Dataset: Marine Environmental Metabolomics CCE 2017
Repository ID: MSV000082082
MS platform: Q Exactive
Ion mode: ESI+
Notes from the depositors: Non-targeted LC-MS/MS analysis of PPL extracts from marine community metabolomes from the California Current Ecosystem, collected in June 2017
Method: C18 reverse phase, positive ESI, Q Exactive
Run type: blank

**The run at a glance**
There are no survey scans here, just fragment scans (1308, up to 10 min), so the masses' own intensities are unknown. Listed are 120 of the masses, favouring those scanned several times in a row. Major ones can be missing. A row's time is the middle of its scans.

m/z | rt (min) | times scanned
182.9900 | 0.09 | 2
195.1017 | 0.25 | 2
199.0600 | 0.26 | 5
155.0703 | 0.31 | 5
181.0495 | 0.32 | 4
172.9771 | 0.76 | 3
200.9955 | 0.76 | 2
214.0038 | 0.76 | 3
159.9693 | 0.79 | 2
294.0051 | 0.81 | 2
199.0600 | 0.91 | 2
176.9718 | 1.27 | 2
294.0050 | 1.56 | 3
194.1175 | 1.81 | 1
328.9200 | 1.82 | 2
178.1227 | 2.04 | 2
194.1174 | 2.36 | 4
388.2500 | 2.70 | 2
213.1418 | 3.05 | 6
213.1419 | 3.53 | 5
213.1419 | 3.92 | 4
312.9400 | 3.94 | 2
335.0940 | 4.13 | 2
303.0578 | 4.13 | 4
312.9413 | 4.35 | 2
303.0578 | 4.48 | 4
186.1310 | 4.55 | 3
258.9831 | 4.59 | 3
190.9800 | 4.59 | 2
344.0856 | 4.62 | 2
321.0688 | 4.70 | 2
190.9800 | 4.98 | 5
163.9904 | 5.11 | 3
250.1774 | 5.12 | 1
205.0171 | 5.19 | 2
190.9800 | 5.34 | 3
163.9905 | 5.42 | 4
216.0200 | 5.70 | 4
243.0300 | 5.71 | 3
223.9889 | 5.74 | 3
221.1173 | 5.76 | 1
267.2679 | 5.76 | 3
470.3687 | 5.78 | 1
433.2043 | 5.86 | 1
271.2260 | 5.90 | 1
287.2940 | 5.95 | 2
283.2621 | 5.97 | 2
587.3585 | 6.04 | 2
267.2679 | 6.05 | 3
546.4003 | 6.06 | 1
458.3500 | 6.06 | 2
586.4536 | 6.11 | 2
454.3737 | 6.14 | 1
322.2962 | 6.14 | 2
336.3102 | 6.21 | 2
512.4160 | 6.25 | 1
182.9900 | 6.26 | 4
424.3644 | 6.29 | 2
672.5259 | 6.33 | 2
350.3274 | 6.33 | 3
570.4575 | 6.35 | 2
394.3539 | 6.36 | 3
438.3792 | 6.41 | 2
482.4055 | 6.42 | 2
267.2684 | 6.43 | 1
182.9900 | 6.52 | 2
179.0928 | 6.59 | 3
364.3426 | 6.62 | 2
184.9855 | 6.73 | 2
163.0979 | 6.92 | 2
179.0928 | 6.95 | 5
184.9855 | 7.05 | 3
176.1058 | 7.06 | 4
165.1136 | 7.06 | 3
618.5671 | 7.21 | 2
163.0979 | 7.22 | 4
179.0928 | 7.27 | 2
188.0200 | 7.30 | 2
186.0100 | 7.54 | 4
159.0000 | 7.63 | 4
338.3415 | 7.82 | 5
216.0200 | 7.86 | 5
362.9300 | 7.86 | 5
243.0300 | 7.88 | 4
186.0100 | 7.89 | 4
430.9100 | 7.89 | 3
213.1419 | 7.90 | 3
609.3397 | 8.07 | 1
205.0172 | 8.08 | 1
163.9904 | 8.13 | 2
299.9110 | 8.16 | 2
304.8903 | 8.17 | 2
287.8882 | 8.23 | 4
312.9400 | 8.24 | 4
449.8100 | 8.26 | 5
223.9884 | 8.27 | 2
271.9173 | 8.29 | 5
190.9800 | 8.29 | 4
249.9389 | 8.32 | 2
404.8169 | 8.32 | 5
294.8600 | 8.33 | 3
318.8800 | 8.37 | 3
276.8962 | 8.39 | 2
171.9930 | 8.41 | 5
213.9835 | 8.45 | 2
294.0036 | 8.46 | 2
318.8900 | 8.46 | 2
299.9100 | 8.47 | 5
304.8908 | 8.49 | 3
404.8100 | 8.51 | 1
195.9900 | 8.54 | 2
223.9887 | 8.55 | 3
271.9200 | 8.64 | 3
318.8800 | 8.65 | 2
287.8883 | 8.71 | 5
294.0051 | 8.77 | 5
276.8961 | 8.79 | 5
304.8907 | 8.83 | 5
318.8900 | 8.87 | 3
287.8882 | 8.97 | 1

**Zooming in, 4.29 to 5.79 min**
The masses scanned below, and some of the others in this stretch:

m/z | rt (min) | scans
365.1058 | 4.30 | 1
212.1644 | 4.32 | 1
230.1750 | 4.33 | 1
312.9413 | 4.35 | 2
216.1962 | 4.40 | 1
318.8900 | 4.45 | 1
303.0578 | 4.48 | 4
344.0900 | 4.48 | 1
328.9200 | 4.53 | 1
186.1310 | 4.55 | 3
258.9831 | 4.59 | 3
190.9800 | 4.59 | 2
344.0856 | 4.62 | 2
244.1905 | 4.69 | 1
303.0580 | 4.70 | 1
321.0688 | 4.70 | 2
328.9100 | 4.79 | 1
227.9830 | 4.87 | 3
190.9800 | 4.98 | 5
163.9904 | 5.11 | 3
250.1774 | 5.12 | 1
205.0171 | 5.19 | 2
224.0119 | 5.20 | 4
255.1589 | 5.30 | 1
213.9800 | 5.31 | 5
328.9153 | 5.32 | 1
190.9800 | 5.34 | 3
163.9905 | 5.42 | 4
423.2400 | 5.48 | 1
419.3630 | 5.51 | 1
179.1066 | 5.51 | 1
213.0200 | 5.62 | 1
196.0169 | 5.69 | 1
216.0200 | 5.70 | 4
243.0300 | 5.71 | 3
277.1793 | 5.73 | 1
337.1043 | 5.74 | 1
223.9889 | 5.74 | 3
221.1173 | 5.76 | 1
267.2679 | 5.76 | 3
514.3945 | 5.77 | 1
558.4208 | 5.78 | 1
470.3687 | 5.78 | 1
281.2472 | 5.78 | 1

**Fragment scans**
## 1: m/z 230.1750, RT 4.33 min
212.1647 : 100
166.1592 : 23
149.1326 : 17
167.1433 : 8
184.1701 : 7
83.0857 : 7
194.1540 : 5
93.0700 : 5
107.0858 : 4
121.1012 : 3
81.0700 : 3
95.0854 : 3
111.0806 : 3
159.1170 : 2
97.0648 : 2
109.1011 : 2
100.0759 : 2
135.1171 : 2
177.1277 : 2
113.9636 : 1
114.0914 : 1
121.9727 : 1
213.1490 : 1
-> C12H24NO3+; most likely C12H23NO3 as [M+H]+. No structure assigned. Likely class: Fatty Acyls.
Annotated peaks: 83.0857: C6H11+ | 93.0700: C7H9+ | 149.1326: C11H17+ | 166.1592: C11H20N+ | 167.1433: C11H19O+ | 184.1701: C11H22NO+ | 194.1540: C12H20NO+ | 212.1647: C12H22NO2+
Candidates for C12H23NO3 [M+H]+, with the chance of each: 12-amino-12-oxododecanoic acid, NC(=O)CCCCCCCCCCC(=O)O (in silico) (21%) | not listed (79%)

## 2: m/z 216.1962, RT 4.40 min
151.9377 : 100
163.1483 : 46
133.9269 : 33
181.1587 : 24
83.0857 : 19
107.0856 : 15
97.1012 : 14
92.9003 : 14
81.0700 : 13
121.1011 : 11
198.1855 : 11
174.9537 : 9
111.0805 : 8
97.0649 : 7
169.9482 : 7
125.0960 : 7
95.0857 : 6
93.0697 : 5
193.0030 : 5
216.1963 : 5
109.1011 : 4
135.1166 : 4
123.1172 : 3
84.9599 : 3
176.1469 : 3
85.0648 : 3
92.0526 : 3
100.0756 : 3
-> Composition C12H26NO2+; not identified further.
Annotated peaks: 81.0700: C6H9+ | 83.0857: C6H11+ | 93.0697: C7H9+ | 95.0857: C7H11+ | 97.0649: C6H9O+ | 97.1012: C7H13+ | 107.0856: C8H11+ | 109.1011: C8H13+ | 111.0805: C7H11O+ | 121.1011: C9H13+ | 135.1166: C10H15+ | 163.1483: C12H19+ | 181.1587: C12H21O+ | 198.1855: C12H24NO+ | 216.1963: C12H26NO2+ precursor

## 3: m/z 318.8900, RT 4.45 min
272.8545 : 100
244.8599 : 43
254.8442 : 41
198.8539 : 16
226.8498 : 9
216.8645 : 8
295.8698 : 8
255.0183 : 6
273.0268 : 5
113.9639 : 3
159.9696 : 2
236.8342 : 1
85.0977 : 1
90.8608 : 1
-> Reads as inorganic or metal-containing ion.

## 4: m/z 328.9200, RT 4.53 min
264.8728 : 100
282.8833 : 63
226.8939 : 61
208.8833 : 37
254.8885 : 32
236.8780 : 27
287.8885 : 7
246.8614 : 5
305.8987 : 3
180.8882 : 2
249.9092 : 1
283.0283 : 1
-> Reads as inorganic or metal-containing ion.

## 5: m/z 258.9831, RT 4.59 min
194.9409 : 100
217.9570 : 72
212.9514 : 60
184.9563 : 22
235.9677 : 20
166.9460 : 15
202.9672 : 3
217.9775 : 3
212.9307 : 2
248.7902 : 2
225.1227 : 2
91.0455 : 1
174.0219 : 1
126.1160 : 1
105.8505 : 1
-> Reads as inorganic or metal-containing ion.

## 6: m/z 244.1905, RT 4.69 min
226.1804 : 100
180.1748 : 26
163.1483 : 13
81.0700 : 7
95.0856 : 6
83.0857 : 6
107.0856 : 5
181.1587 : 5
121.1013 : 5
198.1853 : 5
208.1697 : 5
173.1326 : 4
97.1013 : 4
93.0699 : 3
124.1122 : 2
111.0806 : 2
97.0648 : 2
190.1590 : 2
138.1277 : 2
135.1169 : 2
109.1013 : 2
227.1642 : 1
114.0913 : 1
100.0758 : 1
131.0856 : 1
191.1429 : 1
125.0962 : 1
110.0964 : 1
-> C13H26NO3+; most likely C13H25NO3 as [M+H]+. No structure assigned.
Annotated peaks: 81.0700: C6H9+ | 83.0857: C6H11+ | 95.0856: C7H11+ | 97.1013: C7H13+ | 107.0856: C8H11+ | 121.1013: C9H13+ | 163.1483: C12H19+ | 173.1326: C13H17+ | 180.1748: C12H22N+ | 181.1587: C12H21O+ | 198.1853: C12H24NO+ | 208.1697: C13H22NO+ | 226.1804: C13H24NO2+
Candidates for C13H25NO3 [M+H]+, with the chance of each: 13-amino-13-oxotridecanoic acid, NC(=O)CCCCCCCCCCCC(=O)O (in silico) (21%) | not listed (79%)

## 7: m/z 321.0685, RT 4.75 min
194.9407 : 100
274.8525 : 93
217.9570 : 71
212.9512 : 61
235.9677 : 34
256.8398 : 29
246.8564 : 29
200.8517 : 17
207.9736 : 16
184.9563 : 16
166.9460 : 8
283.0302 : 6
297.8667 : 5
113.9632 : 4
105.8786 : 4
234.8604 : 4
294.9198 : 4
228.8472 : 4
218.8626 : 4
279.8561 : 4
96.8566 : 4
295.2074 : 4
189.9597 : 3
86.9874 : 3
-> Reads as inorganic or metal-containing ion.

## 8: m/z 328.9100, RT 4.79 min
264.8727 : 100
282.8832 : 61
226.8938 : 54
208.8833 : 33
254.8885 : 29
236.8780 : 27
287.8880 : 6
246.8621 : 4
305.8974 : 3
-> Reads as inorganic or metal-containing ion.

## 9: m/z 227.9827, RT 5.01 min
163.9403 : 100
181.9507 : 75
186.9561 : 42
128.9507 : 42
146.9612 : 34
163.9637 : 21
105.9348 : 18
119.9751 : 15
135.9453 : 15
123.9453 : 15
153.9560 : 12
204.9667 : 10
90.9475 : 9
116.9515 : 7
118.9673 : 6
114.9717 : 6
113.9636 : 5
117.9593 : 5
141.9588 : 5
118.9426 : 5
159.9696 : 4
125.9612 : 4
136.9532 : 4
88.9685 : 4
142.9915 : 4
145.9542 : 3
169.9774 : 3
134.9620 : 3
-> Reads as inorganic or metal-containing ion.

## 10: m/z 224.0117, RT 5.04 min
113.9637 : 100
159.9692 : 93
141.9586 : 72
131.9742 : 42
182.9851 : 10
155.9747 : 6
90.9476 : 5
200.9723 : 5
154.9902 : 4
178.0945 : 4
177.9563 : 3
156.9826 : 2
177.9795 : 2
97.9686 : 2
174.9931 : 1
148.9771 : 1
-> Reads as inorganic or metal-containing ion.

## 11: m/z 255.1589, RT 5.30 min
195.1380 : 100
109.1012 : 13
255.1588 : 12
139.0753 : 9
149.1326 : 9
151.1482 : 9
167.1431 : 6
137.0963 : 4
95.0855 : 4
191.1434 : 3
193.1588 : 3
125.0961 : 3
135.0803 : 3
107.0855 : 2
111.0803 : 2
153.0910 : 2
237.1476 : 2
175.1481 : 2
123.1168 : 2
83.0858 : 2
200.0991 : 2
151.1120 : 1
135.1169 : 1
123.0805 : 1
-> Composition C14H23O4+; not identified further.
Annotated peaks: 95.0855: C7H11+ | 109.1012: C8H13+ | 137.0963: C9H13O+ | 139.0753: C8H11O2+ | 149.1326: C11H17+ | 151.1482: C11H19+ | 167.1431: C11H19O+ | 195.1380: C12H19O2+ | 255.1588: C14H23O4+ precursor

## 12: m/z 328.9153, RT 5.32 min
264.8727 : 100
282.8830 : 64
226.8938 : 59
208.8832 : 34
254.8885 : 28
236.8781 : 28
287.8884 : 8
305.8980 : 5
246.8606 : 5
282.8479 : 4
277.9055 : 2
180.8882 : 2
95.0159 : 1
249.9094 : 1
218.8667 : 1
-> Reads as inorganic or metal-containing ion.

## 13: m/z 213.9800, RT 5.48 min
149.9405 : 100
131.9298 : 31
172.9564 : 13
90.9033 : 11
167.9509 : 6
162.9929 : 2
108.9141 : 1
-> Reads as inorganic or metal-containing ion.

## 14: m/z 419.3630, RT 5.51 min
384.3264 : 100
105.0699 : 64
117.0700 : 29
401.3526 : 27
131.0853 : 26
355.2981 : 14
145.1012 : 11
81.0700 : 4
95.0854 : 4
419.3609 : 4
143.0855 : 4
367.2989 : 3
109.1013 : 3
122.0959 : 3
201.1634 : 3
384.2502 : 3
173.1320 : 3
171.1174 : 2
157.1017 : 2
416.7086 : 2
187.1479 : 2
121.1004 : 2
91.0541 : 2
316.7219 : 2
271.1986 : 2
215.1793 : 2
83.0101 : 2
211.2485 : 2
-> C26H47N2O2+; most likely C26H46N2O2 as [M+H]+. No structure assigned.
Annotated peaks: 81.0700: C6H9+ | 105.0699: C8H9+ | 117.0700: C9H9+ | 131.0853: C10H11+ | 145.1012: C11H13+ | 355.2981: C25H39O+ | 384.3264: C26H42NO+ | 401.3526: C26H45N2O+ | 419.3609: C26H47N2O2+ precursor

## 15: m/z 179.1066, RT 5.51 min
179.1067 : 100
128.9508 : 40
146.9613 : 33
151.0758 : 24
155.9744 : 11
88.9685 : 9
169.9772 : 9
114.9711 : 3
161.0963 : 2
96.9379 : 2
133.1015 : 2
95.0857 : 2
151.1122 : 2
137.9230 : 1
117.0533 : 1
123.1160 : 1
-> C11H15O2+; most likely C11H14O2 as [M+H]+. No structure assigned.

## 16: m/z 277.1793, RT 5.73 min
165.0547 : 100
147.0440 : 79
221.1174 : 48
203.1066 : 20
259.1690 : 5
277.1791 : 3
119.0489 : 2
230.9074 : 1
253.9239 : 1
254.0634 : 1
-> Composition C17H25O3+; not identified further.
Annotated peaks: 147.0440: C9H7O2+ | 165.0547: C9H9O3+ | 203.1066: C13H15O2+ | 221.1174: C13H17O3+ | 259.1690: C17H23O2+ | 277.1791: C17H25O3+ precursor

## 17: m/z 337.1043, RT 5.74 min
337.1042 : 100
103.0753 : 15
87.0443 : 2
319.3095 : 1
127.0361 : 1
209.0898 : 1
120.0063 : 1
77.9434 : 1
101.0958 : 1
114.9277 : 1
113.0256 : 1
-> No formula scored well. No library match.

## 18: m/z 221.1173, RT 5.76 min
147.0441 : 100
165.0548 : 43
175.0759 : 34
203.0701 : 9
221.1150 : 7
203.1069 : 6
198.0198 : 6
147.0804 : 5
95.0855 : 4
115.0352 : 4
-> Composition C13H17O3+; not identified further.
Annotated peaks: 95.0855: C7H11+ | 147.0441: C9H7O2+ | 147.0804: C10H11O+ | 165.0548: C9H9O3+ | 175.0759: C11H11O2+ | 203.1069: C13H15O2+ | 221.1150: C13H17O3+ precursor

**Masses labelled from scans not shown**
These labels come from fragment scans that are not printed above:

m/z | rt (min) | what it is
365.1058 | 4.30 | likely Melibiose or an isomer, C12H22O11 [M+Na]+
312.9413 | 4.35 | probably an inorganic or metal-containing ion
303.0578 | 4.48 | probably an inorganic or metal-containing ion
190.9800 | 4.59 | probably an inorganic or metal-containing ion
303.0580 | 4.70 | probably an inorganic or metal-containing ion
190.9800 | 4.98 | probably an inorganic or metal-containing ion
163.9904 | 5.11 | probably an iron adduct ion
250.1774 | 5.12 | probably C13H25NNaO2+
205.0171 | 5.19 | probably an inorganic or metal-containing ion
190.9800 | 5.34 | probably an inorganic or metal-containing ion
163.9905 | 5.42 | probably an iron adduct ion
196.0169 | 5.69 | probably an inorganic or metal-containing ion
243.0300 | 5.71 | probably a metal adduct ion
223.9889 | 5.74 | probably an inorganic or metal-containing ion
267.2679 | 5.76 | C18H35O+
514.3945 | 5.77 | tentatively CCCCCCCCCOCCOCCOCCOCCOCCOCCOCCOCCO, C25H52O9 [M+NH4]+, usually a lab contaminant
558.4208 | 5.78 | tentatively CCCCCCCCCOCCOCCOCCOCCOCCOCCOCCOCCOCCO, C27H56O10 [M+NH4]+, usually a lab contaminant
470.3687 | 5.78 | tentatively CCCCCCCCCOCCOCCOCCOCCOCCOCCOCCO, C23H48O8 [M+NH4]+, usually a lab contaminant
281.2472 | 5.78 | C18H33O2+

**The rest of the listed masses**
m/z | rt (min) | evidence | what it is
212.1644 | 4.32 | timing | probably [M+H-H2O]+ of the molecule that gives 230.1750 (C12H23NO3)
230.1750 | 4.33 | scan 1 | probably C12H23NO3 [M+H]+
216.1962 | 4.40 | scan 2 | C12H26NO2+
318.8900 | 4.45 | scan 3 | probably an inorganic or metal-containing ion
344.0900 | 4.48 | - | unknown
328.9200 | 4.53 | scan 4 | probably an inorganic or metal-containing ion
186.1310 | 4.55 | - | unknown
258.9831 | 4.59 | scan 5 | probably an inorganic or metal-containing ion
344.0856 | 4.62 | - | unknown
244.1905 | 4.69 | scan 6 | probably C13H25NO3 [M+H]+
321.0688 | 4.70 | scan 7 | probably an inorganic or metal-containing ion
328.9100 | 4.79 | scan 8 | probably an inorganic or metal-containing ion
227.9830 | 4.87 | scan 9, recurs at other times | probably an inorganic or metal-containing ion (perhaps background, or a peak's tail)
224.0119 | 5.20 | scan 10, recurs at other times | probably an inorganic or metal-containing ion (perhaps background, or a peak's tail)
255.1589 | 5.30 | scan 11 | C14H23O4+
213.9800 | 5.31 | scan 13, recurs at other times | probably an inorganic or metal-containing ion (perhaps background, or a peak's tail)
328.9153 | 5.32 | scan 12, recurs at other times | probably an inorganic or metal-containing ion (perhaps background, or a peak's tail)
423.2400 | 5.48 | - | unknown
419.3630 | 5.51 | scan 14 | probably C26H46N2O2 [M+H]+
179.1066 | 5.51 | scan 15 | probably C11H14O2 [M+H]+
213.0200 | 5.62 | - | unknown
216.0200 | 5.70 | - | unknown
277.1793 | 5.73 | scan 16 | C17H25O3+
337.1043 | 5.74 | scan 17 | unknown
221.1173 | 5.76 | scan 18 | C13H17O3+

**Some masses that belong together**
- At 4.33 min, 2 masses probably come from one molecule, C12H23NO3: 230.1750 [M+H]+ and 212.1644 [M+H-H2O]+.